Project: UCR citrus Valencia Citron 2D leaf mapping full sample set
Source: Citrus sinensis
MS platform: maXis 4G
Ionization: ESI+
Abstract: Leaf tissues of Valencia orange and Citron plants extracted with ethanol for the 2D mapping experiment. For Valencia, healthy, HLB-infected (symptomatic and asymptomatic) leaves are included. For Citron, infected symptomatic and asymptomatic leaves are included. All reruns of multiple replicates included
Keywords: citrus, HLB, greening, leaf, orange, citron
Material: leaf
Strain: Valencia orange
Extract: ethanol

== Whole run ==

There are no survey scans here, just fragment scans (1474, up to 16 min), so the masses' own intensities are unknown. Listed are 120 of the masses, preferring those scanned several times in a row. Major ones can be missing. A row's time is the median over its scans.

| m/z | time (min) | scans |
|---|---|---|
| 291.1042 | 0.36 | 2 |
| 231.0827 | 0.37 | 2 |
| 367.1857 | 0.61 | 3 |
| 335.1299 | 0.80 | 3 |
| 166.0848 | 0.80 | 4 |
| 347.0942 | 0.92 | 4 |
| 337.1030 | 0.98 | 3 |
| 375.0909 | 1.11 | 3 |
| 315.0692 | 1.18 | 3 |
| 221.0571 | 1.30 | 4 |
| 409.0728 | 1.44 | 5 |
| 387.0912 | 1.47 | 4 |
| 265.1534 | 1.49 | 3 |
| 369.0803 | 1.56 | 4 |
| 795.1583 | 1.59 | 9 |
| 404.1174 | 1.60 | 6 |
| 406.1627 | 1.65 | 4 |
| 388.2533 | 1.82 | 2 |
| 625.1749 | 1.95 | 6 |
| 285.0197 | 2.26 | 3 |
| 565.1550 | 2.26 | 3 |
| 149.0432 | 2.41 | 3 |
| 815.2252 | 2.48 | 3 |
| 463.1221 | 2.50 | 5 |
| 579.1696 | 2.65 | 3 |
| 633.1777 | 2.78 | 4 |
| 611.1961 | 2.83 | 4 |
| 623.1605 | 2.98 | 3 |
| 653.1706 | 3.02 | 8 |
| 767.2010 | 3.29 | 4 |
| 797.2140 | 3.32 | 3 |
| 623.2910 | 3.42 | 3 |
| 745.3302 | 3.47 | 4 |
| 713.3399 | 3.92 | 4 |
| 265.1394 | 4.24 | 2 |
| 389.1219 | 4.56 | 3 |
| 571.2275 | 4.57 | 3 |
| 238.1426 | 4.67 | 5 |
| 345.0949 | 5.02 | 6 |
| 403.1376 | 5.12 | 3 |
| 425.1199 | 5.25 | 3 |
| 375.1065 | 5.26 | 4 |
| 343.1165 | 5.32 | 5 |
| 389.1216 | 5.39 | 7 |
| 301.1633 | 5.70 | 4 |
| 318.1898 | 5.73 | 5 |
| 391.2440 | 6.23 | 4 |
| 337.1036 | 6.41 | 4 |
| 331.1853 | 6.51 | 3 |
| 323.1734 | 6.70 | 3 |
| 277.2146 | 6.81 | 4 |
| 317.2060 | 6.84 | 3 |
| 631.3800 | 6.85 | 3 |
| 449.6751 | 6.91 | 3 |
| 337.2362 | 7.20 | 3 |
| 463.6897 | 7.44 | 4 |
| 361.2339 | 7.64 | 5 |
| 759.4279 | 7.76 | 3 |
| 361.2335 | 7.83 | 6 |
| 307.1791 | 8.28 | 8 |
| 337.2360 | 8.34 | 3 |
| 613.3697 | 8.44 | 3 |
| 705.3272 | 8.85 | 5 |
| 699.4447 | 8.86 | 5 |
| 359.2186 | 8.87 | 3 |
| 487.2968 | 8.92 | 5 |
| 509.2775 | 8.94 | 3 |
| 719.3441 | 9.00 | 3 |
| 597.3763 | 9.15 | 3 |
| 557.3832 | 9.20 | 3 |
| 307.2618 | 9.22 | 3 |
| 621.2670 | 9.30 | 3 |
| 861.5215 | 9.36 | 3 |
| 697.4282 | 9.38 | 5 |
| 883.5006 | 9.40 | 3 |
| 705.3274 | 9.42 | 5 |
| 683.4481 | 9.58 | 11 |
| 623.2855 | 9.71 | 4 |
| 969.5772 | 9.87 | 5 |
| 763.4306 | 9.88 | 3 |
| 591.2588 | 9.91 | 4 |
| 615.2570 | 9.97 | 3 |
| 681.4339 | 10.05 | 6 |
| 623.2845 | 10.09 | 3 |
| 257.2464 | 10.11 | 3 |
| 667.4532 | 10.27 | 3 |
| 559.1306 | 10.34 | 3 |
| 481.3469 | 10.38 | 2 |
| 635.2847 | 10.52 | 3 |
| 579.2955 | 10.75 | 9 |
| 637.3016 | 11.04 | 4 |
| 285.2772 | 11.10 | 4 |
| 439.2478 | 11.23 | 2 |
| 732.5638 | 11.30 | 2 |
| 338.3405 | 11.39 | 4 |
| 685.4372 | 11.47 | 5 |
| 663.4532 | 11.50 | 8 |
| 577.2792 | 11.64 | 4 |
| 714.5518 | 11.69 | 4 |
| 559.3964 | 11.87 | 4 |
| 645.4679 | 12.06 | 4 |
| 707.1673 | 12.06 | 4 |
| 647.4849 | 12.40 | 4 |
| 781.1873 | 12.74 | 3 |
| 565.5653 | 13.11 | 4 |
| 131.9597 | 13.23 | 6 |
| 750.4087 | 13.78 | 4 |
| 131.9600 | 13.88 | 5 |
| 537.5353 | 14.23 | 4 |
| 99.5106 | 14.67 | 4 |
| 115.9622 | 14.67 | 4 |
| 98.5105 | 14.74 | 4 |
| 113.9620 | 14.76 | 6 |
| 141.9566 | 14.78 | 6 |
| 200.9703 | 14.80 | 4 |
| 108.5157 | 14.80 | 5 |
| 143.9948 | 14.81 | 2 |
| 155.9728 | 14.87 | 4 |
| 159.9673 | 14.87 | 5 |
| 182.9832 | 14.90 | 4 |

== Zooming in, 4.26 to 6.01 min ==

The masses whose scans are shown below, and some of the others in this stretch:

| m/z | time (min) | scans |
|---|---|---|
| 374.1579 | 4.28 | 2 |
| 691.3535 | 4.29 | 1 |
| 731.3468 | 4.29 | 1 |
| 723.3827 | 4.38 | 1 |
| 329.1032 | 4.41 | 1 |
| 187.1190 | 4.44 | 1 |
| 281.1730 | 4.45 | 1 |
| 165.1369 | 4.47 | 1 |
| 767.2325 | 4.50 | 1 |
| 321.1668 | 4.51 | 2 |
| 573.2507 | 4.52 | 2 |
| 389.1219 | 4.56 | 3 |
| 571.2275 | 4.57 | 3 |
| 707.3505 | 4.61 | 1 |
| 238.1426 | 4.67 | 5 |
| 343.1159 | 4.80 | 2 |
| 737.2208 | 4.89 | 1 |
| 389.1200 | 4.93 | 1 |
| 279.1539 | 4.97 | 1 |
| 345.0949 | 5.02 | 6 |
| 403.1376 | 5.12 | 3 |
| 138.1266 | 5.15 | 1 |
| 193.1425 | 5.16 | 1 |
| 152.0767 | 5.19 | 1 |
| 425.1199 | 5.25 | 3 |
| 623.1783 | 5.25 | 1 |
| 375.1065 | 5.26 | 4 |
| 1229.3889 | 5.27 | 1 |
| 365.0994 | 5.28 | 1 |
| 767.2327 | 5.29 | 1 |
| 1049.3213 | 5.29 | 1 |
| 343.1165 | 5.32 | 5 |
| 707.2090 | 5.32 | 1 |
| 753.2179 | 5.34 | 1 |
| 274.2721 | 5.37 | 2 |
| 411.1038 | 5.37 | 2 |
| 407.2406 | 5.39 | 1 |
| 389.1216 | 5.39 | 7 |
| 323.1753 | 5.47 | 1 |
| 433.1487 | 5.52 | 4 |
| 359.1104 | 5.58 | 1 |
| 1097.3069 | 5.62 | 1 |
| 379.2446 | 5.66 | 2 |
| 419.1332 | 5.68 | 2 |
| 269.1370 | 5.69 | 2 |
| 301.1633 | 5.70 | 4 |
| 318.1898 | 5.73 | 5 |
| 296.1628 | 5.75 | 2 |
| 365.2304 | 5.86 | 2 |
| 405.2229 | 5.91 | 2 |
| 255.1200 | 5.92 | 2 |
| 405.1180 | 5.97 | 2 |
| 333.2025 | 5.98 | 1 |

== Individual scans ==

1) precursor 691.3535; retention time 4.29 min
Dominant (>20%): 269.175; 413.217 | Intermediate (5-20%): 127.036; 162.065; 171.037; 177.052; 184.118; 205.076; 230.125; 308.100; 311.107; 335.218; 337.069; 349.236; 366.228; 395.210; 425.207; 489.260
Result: Best ion formula, uncertain: C33H55O15+. This spectrum alone may not be enough to confirm it.
Assigned peaks:
- 269.175 C15H25O4+
- 311.107 C22H15O2+
- 335.218 C20H31O4+
- 337.069 C19H13O6+
- 349.236 C21H33O4+
- 413.217 C21H33O8+

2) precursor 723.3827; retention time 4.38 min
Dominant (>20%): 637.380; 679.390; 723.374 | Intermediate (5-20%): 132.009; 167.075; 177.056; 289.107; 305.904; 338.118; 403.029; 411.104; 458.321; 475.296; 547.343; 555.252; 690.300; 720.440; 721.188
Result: Neutral losses: CO2 to 679.390, C3H2O3 to 637.380.

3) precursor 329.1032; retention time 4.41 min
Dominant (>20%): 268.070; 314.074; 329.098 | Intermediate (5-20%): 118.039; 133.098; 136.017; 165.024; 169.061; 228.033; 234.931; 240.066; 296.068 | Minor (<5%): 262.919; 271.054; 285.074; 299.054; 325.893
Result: Likely formula C18H16O6 ([M+H]+, ion C18H17O6+).

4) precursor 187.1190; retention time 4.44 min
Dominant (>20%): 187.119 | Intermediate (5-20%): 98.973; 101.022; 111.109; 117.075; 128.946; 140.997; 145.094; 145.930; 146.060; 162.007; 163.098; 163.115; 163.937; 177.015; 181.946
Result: Best ion formula, uncertain: C10H16N2Na+. This ion alone may not settle the call.

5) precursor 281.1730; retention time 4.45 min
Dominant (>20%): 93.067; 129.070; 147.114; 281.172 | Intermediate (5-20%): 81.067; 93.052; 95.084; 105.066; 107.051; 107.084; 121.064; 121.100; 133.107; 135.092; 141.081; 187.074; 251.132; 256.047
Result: Best ion formula, uncertain: C16H25O4+.

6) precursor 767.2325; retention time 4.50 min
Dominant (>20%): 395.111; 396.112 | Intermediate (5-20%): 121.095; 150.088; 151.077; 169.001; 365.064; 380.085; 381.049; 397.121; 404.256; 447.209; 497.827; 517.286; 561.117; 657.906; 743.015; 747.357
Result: Best ion formula, uncertain: C40H40NaO14+.

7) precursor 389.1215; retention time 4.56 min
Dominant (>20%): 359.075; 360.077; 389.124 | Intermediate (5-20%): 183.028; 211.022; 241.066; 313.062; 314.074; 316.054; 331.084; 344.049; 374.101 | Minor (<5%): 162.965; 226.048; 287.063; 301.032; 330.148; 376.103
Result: Likely formula C20H20O8 ([M+H]+, ion C20H21O8+). Class: Flavonoids.
Assigned peaks:
- 183.028 C8H7O5+
- 211.022 C9H7O6+
- 301.032 C15H9O7+
- 359.075 C18H15O8+
- 389.124 C20H21O8+ (precursor)

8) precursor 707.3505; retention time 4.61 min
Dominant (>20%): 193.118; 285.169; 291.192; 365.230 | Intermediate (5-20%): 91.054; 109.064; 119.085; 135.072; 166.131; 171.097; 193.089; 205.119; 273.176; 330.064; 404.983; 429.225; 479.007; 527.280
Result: Best ion formula, uncertain: C33H55O16+. This scan alone may not settle the call.
Assigned peaks:
- 91.054 C7H7+
- 109.064 C7H9O+
- 119.085 C9H11+
- 285.169 C15H25O5+
- 291.192 C18H27O3+
- 365.230 C21H33O5+
- 527.280 C27H43O10+

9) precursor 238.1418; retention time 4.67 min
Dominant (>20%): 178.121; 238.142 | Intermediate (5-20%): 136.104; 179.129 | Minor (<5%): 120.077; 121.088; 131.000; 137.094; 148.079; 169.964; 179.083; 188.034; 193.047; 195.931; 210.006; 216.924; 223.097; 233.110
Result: Likely formula C13H19NO3 ([M+H]+, ion C13H20NO3+). This scan alone may not settle the call.
Assigned peaks:
- 178.121 C11H16NO+
- 238.142 C13H20NO3+ (precursor)

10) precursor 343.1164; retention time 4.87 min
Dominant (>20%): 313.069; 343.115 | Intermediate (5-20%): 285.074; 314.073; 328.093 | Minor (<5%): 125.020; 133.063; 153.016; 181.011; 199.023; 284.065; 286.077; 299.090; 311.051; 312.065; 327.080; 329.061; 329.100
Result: Level 2: 6-Demethoxytangeretin | C19H18O6 | [M+H]+ | COc1ccc(-c2cc(=O)c3c(OC)cc(OC)c(OC)c3o2)cc1.
Assigned peaks:
- 181.011 C8H5O5+
- 199.023 C8H7O6+
- 285.074 C16H13O5+
- 299.090 C17H15O5+
- 313.069 C17H13O6+
- 343.115 C19H19O6+ (precursor)

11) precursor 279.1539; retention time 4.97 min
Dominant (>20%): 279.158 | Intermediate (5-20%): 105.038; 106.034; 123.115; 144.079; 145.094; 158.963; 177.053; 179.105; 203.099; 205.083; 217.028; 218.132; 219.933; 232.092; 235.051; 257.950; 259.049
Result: Best ion formula, uncertain: C14H24NaO4+. This ion alone may not settle the call.

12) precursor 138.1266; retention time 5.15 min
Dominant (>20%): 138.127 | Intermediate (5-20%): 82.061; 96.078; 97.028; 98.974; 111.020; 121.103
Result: Composition C9H16N+; not identified further. This scan alone may not settle the call.

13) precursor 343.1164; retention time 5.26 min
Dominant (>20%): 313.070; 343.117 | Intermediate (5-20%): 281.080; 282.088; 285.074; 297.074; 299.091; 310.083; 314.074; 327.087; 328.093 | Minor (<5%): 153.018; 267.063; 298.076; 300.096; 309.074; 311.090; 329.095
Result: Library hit: Scutellarein tetramethyl ether; C19H18O6; [M+H]+; COc1ccc(-c2cc(=O)c3c(OC)c(OC)c(OC)cc3o2)cc1. Compound class: Phenylpropanoids and polyketides > Flavonoids.
Assigned peaks:
- 153.018 C7H5O4+
- 267.063 C16H11O4+
- 281.080 C17H13O4+
- 285.074 C16H13O5+
- 297.074 C17H13O5+
- 299.091 C17H15O5+
- 309.074 C18H13O5+
- 311.090 C18H15O5+
- 313.070 C17H13O6+
- 327.087 C18H15O6+
- 343.117 C19H19O6+ (precursor)

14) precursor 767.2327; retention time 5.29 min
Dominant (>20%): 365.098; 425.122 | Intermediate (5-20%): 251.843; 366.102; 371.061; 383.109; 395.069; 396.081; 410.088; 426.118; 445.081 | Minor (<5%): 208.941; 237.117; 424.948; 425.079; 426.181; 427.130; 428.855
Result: Composition C40H40NaO14+; not identified further.
Ranked candidates for C20H20O7 [2M+Na]+:
- Tangeritin, COc1ccc(-c2cc(=O)c3c(OC)c(OC)c(OC)c(OC)c3o2)cc1: 0.17
- something else: 0.83
Assigned peaks:
- 371.061 C15H15O11+
- 425.079 C27H14NaO4+

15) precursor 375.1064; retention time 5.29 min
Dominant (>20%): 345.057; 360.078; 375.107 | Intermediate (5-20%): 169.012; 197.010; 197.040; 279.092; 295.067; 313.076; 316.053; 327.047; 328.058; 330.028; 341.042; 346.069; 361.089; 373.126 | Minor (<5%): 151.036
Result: Likely formula C19H18O8 ([M+H]+, ion C19H19O8+). Class: Flavonoids.
Assigned peaks:
- 169.012 C7H5O5+
- 327.047 C17H11O7+
- 345.057 C17H13O8+
- 361.089 C18H17O8+
- 375.107 C19H19O8+ (precursor)

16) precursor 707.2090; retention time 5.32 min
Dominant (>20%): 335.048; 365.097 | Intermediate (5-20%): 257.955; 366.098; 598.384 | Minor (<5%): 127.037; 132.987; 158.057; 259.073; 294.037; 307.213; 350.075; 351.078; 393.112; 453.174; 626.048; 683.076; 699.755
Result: Elutes with scan 13, and the two masses fit one molecule, C19H18O6, as [M+H]+ there and [2M+Na]+ here. [2M+Na]+ of C19H18O6: Scutellarein tetramethyl ether, COc1ccc(-c2cc(=O)c3c(OC)c(OC)c(OC)cc3o2)cc1, or an isomer much like it. This ion alone may not settle the call.
Assigned peaks:
- 127.037 C4H8NaO3+

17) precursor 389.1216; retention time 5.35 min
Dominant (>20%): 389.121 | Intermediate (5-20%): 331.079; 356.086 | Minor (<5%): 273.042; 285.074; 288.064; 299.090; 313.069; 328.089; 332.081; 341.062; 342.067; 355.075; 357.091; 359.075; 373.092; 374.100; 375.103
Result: [M+H]+ of C20H20O8. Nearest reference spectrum Artemetin, COc1ccc(-c2oc3cc(OC)c(OC)c(O)c3c(=O)c2OC)cc1OC; the fit is partial, so an isomer is as likely.
Assigned peaks:
- 285.074 C16H13O5+
- 299.090 C17H15O5+
- 313.069 C17H13O6+
- 331.079 C17H15O7+
- 341.062 C18H13O7+
- 359.075 C18H15O8+
- 373.092 C19H17O8+
- 389.121 C20H21O8+ (precursor)

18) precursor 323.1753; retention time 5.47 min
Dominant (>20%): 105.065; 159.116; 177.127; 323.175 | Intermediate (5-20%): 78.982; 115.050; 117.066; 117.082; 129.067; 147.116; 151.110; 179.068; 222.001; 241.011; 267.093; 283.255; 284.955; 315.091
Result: Best ion formula, uncertain: C20H23N2O2+.

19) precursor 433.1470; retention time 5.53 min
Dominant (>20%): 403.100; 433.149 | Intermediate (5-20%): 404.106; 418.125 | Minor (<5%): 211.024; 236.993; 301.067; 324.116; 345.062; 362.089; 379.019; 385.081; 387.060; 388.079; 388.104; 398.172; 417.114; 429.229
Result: Likely formula C22H24O9 ([M+H]+, ion C22H25O9+). Class: Flavonoids.
Assigned peaks:
- 211.024 C9H7O6+
- 345.062 C17H13O8+
- 403.100 C20H19O9+
- 417.114 C21H21O9+
- 433.149 C22H25O9+ (precursor)

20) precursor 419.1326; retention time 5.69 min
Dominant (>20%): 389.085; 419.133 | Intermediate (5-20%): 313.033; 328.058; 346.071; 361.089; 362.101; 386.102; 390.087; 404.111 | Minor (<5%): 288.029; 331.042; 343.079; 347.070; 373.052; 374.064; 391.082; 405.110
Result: Tentatively 7-Hydroxy-3,3',4',5,6,8-hexamethoxyflavone, COc1ccc(-c2oc3c(OC)c(O)c(OC)c(OC)c3c(=O)c2OC)cc1OC or a related isomer (C21H22O9, [M+H]+). Class: Flavonoids.
Assigned peaks:
- 331.042 C16H11O8+
- 343.079 C18H15O7+
- 361.089 C18H17O8+
- 389.085 C19H17O9+
- 419.133 C21H23O9+ (precursor)

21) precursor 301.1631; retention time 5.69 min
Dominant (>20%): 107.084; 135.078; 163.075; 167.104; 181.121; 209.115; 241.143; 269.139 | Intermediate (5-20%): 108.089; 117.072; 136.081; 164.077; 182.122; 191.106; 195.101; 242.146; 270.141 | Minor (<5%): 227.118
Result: Likely formula C15H24O6 ([M+H]+, ion C15H25O6+).
Assigned peaks:
- 163.075 C10H11O2+
- 181.121 C11H17O2+
- 191.106 C12H15O2+
- 195.101 C11H15O3+
- 209.115 C12H17O3+
- 241.143 C13H21O4+
- 269.139 C14H21O5+

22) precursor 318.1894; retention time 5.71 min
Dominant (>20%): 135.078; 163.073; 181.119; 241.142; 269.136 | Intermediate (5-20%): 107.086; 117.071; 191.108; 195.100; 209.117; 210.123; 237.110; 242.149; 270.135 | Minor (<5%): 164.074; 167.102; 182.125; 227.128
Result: Appears at about the same time as scan 21, and together they fit one molecule, C15H24O6, as [M+H]+ there and [M+NH4]+ here. So this ion is probably C15H28NO6+.
Assigned peaks:
- 107.086 C8H11+
- 209.117 C12H17O3+
- 237.110 C13H17O4+
- 241.142 C13H21O4+
- 269.136 C14H21O5+

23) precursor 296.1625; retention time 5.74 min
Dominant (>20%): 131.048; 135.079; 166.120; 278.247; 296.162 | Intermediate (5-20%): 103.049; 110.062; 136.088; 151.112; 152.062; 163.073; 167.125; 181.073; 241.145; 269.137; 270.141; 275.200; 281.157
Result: Best ion formula, uncertain: C19H22NO2+.
Assigned peaks:
- 131.048 C9H7O+
- 135.079 C9H11O+
- 151.112 C10H15O+
- 296.162 C19H22NO2+ (precursor)

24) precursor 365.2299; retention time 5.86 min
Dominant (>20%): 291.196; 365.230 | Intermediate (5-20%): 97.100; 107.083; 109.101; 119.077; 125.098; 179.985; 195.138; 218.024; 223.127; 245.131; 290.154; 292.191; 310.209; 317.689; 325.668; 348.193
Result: Best ion formula, uncertain: C21H33O5+. This scan alone may not settle the call.

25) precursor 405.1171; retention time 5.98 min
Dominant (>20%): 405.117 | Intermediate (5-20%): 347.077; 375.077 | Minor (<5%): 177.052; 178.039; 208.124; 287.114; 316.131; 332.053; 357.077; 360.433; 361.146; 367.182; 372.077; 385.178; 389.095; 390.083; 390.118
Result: Best ion formula, uncertain: C20H21O9+.

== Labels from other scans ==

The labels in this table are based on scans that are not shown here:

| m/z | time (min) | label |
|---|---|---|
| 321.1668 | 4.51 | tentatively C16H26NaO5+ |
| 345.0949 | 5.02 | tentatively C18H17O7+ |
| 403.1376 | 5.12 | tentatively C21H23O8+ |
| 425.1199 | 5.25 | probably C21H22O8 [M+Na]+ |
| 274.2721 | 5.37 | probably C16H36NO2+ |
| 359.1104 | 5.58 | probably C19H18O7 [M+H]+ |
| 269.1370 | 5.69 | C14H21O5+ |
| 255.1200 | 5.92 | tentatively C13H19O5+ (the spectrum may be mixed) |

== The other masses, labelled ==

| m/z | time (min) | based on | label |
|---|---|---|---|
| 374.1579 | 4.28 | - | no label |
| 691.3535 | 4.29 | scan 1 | tentatively C33H55O15+ |
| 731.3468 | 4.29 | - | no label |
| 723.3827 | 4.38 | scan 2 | no label |
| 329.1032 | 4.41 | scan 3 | probably C18H16O6 [M+H]+ |
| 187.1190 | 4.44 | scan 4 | tentatively C10H16N2Na+ |
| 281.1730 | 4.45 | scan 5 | tentatively C16H25O4+ |
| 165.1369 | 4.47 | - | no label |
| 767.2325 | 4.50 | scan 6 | tentatively C40H40NaO14+ |
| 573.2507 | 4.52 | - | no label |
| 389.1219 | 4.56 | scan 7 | probably C20H20O8 [M+H]+ |
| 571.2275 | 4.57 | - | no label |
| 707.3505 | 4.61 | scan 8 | tentatively C33H55O16+ |
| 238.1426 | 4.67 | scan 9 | probably C13H19NO3 [M+H]+ |
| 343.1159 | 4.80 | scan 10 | putatively 6-Demethoxytangeretin, C19H18O6 [M+H]+ |
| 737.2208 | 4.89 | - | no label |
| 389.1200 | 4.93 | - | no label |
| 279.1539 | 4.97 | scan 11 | tentatively C14H24NaO4+ |
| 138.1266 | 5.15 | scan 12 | probably C9H16N+ |
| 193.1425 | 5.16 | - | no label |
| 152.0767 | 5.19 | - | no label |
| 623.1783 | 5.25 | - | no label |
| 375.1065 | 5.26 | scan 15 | probably C19H18O8 [M+H]+ |
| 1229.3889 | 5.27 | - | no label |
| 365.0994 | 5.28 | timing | probably [M+Na]+ of the molecule that gives 343.1165 (putatively Scutellarein tetramethyl ether) |
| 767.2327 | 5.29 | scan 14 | C40H40NaO14+ |
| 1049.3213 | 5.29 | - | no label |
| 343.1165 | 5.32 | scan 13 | putatively Scutellarein tetramethyl ether, C19H18O6 [M+H]+ |
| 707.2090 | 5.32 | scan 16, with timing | probably [2M+Na]+ of the molecule that gives 343.1165 (putatively Scutellarein tetramethyl ether) |
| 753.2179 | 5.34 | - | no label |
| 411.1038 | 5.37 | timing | probably [M+Na]+ of the molecule that gives 389.1216 (tentatively Artemetin or an isomer) |
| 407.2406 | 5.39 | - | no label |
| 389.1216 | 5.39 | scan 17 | tentatively Artemetin or an isomer, C20H20O8 [M+H]+ |
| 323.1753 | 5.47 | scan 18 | tentatively C20H23N2O2+ |
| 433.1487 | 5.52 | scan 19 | probably C22H24O9 [M+H]+ |
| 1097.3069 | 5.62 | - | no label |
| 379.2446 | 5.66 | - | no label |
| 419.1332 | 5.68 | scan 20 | tentatively 7-Hydroxy-3,3',4',5,6,8-hexamethoxyflavone or an isomer, C21H22O9 [M+H]+ |
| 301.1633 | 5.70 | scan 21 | probably C15H24O6 [M+H]+ |
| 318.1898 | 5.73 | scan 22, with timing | probably [M+NH4]+ of the molecule that gives 301.1633 (C15H24O6) |
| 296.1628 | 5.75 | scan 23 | tentatively C19H22NO2+ |
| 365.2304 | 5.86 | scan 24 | tentatively C21H33O5+ |
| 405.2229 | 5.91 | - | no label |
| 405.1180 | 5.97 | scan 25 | tentatively C20H21O9+ |
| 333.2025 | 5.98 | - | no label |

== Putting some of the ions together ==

- At 5.32 min, 3 masses probably come from one molecule, putatively Scutellarein tetramethyl ether (C19H18O6): 343.1165 [M+H]+, 365.0994 [M+Na]+ and 707.2090 [2M+Na]+.
- At 5.39 min, 2 masses probably come from one molecule, tentatively Artemetin or an isomer (C20H20O8): 389.1216 [M+H]+ and 411.1038 [M+Na]+.
- At 5.70 min, 2 masses probably come from one molecule, C15H24O6: 301.1633 [M+H]+ and 318.1898 [M+NH4]+.